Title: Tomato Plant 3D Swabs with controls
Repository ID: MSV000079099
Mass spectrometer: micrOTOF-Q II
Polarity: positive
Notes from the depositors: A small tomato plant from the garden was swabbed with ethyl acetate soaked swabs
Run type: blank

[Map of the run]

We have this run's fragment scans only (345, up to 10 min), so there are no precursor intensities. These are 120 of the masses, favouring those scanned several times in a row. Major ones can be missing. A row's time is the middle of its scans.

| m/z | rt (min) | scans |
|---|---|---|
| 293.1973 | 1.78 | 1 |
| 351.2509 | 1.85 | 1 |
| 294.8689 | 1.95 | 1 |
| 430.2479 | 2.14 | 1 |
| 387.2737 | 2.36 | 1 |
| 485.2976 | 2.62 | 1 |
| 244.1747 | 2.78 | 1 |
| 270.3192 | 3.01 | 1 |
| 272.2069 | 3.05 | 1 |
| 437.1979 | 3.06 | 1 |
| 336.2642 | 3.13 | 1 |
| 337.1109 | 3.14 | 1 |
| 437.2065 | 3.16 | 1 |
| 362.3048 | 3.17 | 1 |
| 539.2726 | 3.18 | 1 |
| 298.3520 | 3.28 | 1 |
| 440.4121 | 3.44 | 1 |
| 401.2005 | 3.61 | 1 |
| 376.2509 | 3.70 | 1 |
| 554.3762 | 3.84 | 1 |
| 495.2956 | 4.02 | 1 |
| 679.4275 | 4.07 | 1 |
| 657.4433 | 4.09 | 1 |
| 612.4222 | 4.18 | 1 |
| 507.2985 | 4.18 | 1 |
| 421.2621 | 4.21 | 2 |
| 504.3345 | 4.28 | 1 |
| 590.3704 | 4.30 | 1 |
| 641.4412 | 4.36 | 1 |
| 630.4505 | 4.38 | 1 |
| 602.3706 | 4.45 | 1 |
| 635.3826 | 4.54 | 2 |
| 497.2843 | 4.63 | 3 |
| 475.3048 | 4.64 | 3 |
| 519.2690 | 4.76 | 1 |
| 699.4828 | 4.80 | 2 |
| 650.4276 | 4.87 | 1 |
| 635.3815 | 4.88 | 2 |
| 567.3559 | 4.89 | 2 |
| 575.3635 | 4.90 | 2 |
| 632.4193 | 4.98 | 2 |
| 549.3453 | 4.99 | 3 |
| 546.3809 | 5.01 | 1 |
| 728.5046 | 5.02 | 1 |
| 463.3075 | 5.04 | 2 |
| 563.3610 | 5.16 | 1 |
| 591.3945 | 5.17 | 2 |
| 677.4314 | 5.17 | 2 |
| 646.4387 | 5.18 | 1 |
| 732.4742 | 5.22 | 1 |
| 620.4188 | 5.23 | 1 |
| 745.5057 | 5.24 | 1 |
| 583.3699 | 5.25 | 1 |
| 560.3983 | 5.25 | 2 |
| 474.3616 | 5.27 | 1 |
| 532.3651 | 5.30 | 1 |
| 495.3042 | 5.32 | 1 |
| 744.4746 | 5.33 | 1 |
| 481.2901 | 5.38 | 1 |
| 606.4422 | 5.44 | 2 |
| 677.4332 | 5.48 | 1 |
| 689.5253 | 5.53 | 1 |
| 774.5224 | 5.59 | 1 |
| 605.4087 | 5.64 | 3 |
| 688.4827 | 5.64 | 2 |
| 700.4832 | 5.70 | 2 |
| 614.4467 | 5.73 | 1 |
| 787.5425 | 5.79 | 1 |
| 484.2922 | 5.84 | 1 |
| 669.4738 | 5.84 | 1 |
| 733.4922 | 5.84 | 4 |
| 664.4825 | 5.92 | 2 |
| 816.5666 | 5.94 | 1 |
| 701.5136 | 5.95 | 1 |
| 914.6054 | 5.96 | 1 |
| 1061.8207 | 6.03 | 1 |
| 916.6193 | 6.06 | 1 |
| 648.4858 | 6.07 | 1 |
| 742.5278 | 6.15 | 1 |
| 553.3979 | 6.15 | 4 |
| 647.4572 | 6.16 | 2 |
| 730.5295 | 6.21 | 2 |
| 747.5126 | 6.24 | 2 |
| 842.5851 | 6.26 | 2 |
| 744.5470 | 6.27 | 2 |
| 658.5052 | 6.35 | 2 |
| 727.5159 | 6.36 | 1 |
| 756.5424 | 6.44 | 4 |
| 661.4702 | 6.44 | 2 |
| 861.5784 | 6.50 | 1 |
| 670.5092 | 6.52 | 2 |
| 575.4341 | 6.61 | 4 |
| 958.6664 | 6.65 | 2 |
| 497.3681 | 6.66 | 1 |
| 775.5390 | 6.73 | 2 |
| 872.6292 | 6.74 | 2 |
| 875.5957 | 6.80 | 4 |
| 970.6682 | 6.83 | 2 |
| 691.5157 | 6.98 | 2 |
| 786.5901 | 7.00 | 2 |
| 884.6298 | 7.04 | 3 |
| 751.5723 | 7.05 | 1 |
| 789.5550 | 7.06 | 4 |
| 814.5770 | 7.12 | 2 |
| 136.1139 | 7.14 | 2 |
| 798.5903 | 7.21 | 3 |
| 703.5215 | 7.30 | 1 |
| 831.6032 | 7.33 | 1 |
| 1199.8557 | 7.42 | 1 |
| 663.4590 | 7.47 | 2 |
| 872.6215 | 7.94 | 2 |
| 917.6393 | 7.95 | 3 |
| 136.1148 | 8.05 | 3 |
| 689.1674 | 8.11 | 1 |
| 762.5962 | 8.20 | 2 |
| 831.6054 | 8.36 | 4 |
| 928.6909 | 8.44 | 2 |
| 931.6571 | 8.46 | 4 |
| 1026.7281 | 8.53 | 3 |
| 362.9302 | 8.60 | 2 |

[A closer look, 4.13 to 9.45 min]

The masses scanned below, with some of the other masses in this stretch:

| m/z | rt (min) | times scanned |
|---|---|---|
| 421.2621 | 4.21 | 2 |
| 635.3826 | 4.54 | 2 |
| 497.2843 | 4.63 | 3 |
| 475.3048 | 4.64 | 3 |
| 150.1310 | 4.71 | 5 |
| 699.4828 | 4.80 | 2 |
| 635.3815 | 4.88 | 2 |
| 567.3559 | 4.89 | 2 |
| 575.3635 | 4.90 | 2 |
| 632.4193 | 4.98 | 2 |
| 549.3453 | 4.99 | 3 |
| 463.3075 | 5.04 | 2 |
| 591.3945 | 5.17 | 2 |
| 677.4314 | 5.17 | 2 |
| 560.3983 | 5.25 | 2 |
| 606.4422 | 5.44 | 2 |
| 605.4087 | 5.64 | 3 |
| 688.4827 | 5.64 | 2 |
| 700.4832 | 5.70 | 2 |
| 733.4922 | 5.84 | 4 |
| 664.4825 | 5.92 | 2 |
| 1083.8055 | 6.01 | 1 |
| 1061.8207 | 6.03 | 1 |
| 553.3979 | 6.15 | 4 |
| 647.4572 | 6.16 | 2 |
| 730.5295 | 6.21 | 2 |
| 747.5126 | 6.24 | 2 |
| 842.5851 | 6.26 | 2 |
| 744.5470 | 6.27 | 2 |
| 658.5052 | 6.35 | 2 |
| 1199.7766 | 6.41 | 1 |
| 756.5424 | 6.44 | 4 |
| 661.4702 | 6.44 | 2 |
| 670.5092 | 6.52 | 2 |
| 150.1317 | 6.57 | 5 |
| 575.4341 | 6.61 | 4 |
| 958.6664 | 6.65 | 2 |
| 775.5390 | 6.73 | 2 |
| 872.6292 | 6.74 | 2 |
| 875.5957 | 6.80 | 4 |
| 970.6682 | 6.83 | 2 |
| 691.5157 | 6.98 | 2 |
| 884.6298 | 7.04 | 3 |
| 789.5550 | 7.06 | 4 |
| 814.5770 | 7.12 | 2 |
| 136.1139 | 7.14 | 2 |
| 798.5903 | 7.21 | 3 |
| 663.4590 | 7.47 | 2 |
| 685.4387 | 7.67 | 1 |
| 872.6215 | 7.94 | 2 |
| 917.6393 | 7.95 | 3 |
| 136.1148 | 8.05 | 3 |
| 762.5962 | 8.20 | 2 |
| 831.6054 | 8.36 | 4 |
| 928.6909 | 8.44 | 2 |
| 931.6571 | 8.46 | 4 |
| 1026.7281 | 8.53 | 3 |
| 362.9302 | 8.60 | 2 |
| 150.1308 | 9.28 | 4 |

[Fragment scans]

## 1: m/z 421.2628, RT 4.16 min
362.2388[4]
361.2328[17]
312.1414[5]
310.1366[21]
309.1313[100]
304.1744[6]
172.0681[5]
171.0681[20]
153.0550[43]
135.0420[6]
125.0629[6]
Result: Likely formula C22H38O6 ([M+Na]+, ion C22H38NaO6+).
Peak assignments: m/z 361.2328 C20H34NaO4+ (loss of C2H4O2); m/z 309.1313 C14H22NaO6+; m/z 153.0550 C8H9O3+; m/z 135.0420 C6H8NaO2+

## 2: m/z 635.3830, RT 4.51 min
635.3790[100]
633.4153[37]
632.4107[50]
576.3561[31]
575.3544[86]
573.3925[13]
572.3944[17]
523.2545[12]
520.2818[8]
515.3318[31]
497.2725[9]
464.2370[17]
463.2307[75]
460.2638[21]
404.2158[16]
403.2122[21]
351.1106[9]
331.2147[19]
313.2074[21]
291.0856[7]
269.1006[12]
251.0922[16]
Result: Likely formula C33H56O10 ([M+Na]+, ion C33H56NaO10+).
Peak assignments: m/z 635.3790 C33H56NaO10+ precursor; m/z 575.3544 C31H52NaO8+ (loss of C2H4O2); m/z 523.2545 C25H40NaO10+; m/z 515.3318 C29H48NaO6+; m/z 463.2307 C23H36NaO8+; m/z 403.2122 C21H32NaO6+; m/z 351.1106 C15H20NaO8+

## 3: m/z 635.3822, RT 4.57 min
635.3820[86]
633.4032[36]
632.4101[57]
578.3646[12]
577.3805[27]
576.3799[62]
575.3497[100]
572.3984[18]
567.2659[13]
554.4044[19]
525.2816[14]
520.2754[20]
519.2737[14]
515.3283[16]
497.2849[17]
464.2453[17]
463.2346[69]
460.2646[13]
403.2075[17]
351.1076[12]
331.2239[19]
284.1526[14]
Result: Ion formula probably C33H56NaO10+. This scan alone may not settle the call.

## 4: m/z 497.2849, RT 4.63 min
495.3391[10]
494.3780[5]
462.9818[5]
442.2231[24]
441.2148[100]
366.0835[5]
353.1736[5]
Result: Likely formula C28H43O4P ([M+Na]+, ion C28H43NaO4P+). Another ion of the same compound would help confirm this.
Peak assignments: m/z 441.2148 C24H35NaO4P+ (loss of C4H8)

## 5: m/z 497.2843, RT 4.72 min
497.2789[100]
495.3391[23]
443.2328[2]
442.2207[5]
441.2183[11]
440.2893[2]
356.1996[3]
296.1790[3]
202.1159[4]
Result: Composition C28H43NaO4P+; not identified further. Another ion of the same compound would help confirm this.

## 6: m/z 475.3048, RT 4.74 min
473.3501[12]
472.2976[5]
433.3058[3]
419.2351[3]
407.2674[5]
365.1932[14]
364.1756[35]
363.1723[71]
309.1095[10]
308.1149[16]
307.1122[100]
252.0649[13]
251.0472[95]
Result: Elutes with scan 4, and together they fit one molecule, C28H43O4P, as [M+Na]+ there and [M+H]+ here. The ion is then C28H44O4P+.
Peak assignments: m/z 365.1932 C20H30O4P+; m/z 363.1723 C20H28O4P+; m/z 307.1122 C16H20O4P+; m/z 251.0472 C12H12O4P+

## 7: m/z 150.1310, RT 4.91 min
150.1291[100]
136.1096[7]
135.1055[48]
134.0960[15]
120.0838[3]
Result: Ion formula probably C10H16N+.
Peak assignments: m/z 150.1291 C10H16N+ precursor; m/z 134.0960 C9H12N+ (loss of CH4)

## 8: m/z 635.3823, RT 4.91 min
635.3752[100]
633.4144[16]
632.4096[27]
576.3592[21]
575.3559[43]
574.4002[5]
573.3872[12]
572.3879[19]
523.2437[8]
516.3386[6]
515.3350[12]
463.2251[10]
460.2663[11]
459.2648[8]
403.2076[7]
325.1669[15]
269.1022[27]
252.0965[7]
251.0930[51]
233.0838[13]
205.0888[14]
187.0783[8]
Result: Ion formula probably C33H56NaO10+. This scan alone may not settle the call.
Peak assignments: m/z 635.3752 C33H56NaO10+ precursor; m/z 575.3559 C31H52NaO8+ (loss of C2H4O2); m/z 459.2648 C23H39O9+; m/z 403.2076 C21H32NaO6+; m/z 233.0838 C13H13O4+; m/z 205.0888 C12H13O3+; m/z 187.0783 C12H11O2+

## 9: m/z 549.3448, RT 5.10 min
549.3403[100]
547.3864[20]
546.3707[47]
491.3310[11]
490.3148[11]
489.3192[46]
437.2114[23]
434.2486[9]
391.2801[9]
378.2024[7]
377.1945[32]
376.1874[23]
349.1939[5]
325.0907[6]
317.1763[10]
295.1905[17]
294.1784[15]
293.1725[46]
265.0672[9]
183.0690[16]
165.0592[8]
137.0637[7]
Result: Likely formula C29H50O8 ([M+Na]+, ion C29H50NaO8+). This scan alone may not settle the call.
Peak assignments: m/z 549.3403 C29H50NaO8+ precursor; m/z 491.3310 C27H48NaO6+ (loss of C2H2O2); m/z 489.3192 C27H46NaO6+ (loss of C2H4O2); m/z 391.2801 C22H40NaO4+; m/z 377.1945 C19H30NaO6+; m/z 325.0907 C13H18NaO8+; m/z 317.1763 C17H26NaO4+; m/z 293.1725 C15H26NaO4+

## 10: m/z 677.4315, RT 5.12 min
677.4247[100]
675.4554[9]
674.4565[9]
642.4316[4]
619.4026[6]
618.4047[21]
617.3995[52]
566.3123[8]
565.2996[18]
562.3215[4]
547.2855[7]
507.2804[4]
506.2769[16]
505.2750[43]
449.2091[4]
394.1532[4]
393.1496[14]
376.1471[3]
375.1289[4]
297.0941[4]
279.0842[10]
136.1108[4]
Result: Ion formula probably C36H62NaO10+.
Peak assignments: m/z 677.4247 C36H62NaO10+ precursor; m/z 617.3995 C34H58NaO8+ (loss of C2H4O2); m/z 565.2996 C28H46NaO10+; m/z 547.2855 C28H44NaO9+; m/z 505.2750 C26H42NaO8+; m/z 393.1496 C18H26NaO8+

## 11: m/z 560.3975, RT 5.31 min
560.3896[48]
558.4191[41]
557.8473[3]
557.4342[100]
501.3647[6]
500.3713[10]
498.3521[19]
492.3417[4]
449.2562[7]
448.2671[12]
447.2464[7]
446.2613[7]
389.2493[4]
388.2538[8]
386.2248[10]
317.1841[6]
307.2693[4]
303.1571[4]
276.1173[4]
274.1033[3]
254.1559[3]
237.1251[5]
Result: Ion formula probably C31H55NNaO6+. This scan alone may not settle the call. Much of the strong signal is not assigned to this ion.

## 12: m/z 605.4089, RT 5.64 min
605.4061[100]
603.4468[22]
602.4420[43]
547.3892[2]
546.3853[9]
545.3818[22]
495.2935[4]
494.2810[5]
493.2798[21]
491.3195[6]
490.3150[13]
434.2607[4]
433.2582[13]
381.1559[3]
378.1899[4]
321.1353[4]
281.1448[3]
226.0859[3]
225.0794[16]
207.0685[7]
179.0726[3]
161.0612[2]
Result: Ion formula probably C33H58NaO8+.
Peak assignments: m/z 605.4061 C33H58NaO8+ precursor; m/z 545.3818 C31H54NaO6+ (loss of C2H4O2); m/z 493.2798 C25H42NaO8+; m/z 433.2582 C23H38NaO6+; m/z 381.1559 C17H26NaO8+; m/z 225.0794 C11H13O5+; m/z 207.0685 C11H11O4+; m/z 179.0726 C10H11O3+; m/z 161.0612 C10H9O2+

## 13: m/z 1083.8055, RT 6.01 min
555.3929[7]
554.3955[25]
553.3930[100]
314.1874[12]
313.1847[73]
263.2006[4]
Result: Ion formula probably C60H116NaO10S2+. Another ion of the same compound would help confirm this. Much of the strong signal is not assigned to this ion.

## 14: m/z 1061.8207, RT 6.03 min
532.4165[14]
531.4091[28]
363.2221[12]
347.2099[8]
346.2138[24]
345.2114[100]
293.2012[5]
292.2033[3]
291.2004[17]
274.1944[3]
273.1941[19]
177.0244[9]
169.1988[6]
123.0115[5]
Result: Ion formula probably C60H117O10S2+. Another ion of the same compound would help confirm this.
Peak assignments: m/z 293.2012 C15H33OS2+; m/z 291.2004 C15H31O3S+; m/z 177.0244 C6H9O4S+; m/z 123.0115 C3H7O3S+

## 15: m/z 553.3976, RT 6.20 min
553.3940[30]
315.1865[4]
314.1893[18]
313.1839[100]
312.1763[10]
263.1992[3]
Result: Ion formula probably C30H58NaO5S+. This scan alone may not settle the call.
Ranked candidates for C30H58O5S [M+Na]+: 0.20 Didodecyl 3,3'-sulphinylbispropionate, CCCCCCCCCCCCOC(=O)CC[S+]([O-])CCC(=O)OCCCCCCCCCCCC; 0.80 none of these

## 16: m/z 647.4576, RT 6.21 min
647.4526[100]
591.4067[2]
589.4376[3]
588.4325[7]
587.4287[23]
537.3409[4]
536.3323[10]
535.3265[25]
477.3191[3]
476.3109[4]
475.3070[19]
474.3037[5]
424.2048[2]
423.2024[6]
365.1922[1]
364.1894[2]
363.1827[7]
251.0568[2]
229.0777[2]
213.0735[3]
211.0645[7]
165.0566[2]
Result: Ion formula probably C36H64NaO8+.
Peak assignments: m/z 647.4526 C36H64NaO8+ precursor; m/z 587.4287 C34H60NaO6+ (loss of C2H4O2); m/z 535.3265 C28H48NaO8+; m/z 475.3070 C26H44NaO6+; m/z 423.2024 C20H32NaO8+; m/z 365.1922 C18H30NaO6+; m/z 363.1827 C18H28NaO6+; m/z 213.0735 C8H14NaO5+; m/z 165.0566 C9H9O3+

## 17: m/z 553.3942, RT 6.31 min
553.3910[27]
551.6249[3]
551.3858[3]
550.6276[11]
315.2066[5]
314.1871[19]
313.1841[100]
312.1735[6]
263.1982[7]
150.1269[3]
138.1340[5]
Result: Ion formula probably C30H58NaO5S+. This scan alone may not settle the call.
Peak assignments: m/z 263.1982 C15H28NaO2+
Ranked candidates for C30H58O5S [M+Na]+: 0.24 Didodecyl 3,3'-sulphinylbispropionate, CCCCCCCCCCCCOC(=O)CC[S+]([O-])CCC(=O)OCCCCCCCCCCCC; 0.76 none of these

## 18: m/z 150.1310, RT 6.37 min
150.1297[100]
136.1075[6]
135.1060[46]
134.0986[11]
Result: Ion formula probably C10H16N+.
Peak assignments: m/z 150.1297 C10H16N+ precursor; m/z 134.0986 C9H12N+ (loss of CH4)

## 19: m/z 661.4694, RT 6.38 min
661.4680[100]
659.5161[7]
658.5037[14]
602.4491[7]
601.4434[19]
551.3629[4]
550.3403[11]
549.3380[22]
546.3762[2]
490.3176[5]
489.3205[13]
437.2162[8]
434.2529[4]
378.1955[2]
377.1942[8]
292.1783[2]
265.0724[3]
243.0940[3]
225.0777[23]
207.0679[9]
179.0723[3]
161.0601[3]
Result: Likely formula C37H66O8 ([M+Na]+, ion C37H66NaO8+). This scan alone may not settle the call.
Peak assignments: m/z 661.4680 C37H66NaO8+ precursor; m/z 601.4434 C35H62NaO6+ (loss of C2H4O2); m/z 549.3380 C29H50NaO8+; m/z 489.3205 C27H46NaO6+; m/z 437.2162 C21H34NaO8+; m/z 377.1942 C19H30NaO6+; m/z 225.0777 C11H13O5+; m/z 207.0679 C11H11O4+; m/z 179.0723 C10H11O3+; m/z 161.0601 C10H9O2+

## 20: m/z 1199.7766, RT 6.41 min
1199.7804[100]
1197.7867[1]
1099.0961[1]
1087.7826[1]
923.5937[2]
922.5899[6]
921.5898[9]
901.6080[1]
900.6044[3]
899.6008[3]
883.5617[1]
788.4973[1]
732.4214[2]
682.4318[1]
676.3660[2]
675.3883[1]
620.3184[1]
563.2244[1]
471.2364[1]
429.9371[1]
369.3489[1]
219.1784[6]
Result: [M+Na]+ of C73H108O12; best candidate, uncertain: Antioxidant 1010, CC(C)(C)c1cc(CCC(=O)OCC(COC(=O)CCc2cc(C(C)(C)C)c(O)c(C(C)(C)C)c2)(COC(=O)CCc2cc(C(C)(C)C)c(O)c(C(C)(C)C)c2)COC(=O)CCc2cc(C(C)(C)C)c(O)c(C(C)(C)C)c2)cc(C(C)(C)C)c1O.

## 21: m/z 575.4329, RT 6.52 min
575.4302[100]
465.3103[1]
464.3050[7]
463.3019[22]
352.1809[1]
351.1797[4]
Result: Likely formula C33H60O6 ([M+Na]+, ion C33H60NaO6+).
Peak assignments: m/z 575.4302 C33H60NaO6+ precursor; m/z 463.3019 C25H44NaO6+; m/z 351.1797 C17H28NaO6+
Ranked candidates for C33H60O6 [M+Na]+: 0.30 tris(2-ethylhexyl) cyclohexane-1,2,4-tricarboxylate, CCCCC(CC)COC(=O)C1CCC(C(=O)OCC(CC)CCCC)C(C(=O)OCC(CC)CCCC)C1; 0.10 tris(2-ethylhexyl) cyclohexane-1,3,5-tricarboxylate, CCCCC(CC)COC(=O)C1CC(C(=O)OCC(CC)CCCC)CC(C(=O)OCC(CC)CCCC)C1; 0.04 tris(2-ethylhexyl) cyclohexane-1,2,3-tricarboxylate, CCCCC(CC)COC(=O)C1CCCC(C(=O)OCC(CC)CCCC)C1C(=O)OCC(CC)CCCC; 0.03 tris(6-methylheptyl) cyclohexane-1,2,4-tricarboxylate, CC(C)CCCCCOC(=O)C1CCC(C(=O)OCCCCCC(C)C)C(C(=O)OCCCCCC(C)C)C1; 0.53 none of these

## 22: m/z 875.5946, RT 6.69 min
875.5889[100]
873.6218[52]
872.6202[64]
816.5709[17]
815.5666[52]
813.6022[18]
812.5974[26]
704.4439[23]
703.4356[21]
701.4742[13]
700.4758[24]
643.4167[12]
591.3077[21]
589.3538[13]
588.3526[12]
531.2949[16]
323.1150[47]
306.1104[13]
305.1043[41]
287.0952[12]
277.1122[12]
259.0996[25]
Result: Ion formula probably C48H84NaO12+.
Peak assignments: m/z 875.5889 C48H84NaO12+ precursor; m/z 815.5666 C46H80NaO10+ (loss of C2H4O2); m/z 703.4356 C38H64NaO10+; m/z 643.4167 C36H60NaO8+; m/z 589.3538 C28H54NaO11+; m/z 531.2949 C28H44NaO8+; m/z 287.0952 C16H15O5+; m/z 259.0996 C15H15O4+

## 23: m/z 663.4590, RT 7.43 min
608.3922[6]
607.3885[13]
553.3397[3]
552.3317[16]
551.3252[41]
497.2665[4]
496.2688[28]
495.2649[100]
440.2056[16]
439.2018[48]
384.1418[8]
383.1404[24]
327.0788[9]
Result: [M+H]+ of C42H63O4P, probably Tris(2,4-di-tert-butylphenyl)phosphate, CC(C)(C)c1ccc(OP(=O)(Oc2ccc(C(C)(C)C)cc2C(C)(C)C)Oc2ccc(C(C)(C)C)cc2C(C)(C)C)c(C(C)(C)C)c1.
Peak assignments: m/z 607.3885 C38H56O4P+ (loss of C4H8); m/z 551.3252 C34H48O4P+; m/z 495.2649 C30H40O4P+; m/z 439.2018 C26H32O4P+; m/z 383.1404 C22H24O4P+
Ranked candidates for C42H63O4P [M+H]+: 0.84 Tris(2,4-di-tert-butylphenyl)phosphate, CC(C)(C)c1ccc(OP(=O)(Oc2ccc(C(C)(C)C)cc2C(C)(C)C)Oc2ccc(C(C)(C)C)cc2C(C)(C)C)c(C(C)(C)C)c1; 0.16 none of these

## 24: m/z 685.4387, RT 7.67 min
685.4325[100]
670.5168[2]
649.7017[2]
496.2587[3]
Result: Composition C42H63NaO4P+; not identified further. Another ion of the same compound would help confirm this.

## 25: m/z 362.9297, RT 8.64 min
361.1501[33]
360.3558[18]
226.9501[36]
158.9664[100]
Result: Likely salt cluster ion. This scan alone may not settle the call.

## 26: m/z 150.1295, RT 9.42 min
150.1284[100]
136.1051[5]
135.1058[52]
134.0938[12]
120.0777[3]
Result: Ion formula probably C10H16N+. This scan alone may not settle the call.

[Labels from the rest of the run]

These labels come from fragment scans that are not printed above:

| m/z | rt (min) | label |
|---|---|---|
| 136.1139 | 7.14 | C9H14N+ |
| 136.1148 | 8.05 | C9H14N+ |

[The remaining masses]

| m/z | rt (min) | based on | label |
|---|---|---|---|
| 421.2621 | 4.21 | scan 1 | probably C22H38O6 [M+Na]+ |
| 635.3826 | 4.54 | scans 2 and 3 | probably C33H56O10 [M+Na]+ |
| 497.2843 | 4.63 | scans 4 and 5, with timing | probably [M+Na]+ of the molecule that gives 475.3048 (C28H43O4P) |
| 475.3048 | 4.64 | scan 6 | probably C28H43O4P [M+H]+ |
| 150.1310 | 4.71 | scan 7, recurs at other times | tentatively C10H16N+ (perhaps background, or a peak's tail) |
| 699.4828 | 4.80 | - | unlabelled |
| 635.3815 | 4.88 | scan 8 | tentatively C33H56NaO10+ |
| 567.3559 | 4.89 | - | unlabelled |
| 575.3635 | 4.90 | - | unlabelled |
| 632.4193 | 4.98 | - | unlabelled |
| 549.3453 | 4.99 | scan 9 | probably C29H50O8 [M+Na]+ |
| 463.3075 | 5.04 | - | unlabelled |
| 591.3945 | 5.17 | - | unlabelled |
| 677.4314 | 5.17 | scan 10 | tentatively C36H62NaO10+ |
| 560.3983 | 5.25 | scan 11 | tentatively C31H55NNaO6+ (the spectrum may be mixed) |
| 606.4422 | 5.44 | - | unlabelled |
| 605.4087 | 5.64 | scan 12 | tentatively C33H58NaO8+ |
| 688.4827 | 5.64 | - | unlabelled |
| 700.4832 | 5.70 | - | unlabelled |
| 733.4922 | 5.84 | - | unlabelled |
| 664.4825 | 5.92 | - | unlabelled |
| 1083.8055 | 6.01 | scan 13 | tentatively C60H116NaO10S2+ (the spectrum may be mixed) |
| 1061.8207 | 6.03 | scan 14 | tentatively C60H117O10S2+ |
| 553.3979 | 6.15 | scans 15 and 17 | tentatively C30H58NaO5S+ |
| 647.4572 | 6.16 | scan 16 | tentatively C36H64NaO8+ |
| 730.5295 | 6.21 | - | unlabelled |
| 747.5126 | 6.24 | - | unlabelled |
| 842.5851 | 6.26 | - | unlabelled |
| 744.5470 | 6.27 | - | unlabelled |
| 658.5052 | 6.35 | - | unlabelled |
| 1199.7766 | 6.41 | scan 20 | tentatively Antioxidant 1010, C73H108O12 [M+Na]+, usually a lab contaminant |
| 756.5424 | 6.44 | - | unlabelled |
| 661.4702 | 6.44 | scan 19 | probably C37H66O8 [M+Na]+ |
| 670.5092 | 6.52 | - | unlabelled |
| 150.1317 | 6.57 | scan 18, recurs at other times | tentatively C10H16N+ (perhaps background, or a peak's tail) |
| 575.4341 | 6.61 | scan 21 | probably C33H60O6 [M+Na]+ |
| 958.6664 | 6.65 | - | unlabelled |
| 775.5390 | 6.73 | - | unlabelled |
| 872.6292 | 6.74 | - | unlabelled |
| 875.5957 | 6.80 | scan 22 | tentatively C48H84NaO12+ |
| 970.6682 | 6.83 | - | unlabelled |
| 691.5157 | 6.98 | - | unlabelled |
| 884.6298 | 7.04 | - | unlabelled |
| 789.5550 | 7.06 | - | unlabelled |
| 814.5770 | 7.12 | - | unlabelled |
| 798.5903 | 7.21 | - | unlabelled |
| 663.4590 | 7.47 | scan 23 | likely Tris(2,4-di-tert-butylphenyl)phosphate, C42H63O4P [M+H]+, usually a lab contaminant |
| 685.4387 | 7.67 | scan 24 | probably C42H63NaO4P+ |
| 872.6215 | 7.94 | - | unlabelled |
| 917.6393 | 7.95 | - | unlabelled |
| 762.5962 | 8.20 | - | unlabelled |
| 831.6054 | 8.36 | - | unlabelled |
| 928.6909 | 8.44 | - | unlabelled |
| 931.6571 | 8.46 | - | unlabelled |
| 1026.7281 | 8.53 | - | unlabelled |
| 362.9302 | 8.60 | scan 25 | probably a salt cluster ion |
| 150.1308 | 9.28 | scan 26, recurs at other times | tentatively C10H16N+ (perhaps background, or a peak's tail) |

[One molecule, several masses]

- At 4.64 min, 2 masses probably come from one molecule, C28H43O4P: 475.3048 [M+H]+ and 497.2843 [M+Na]+.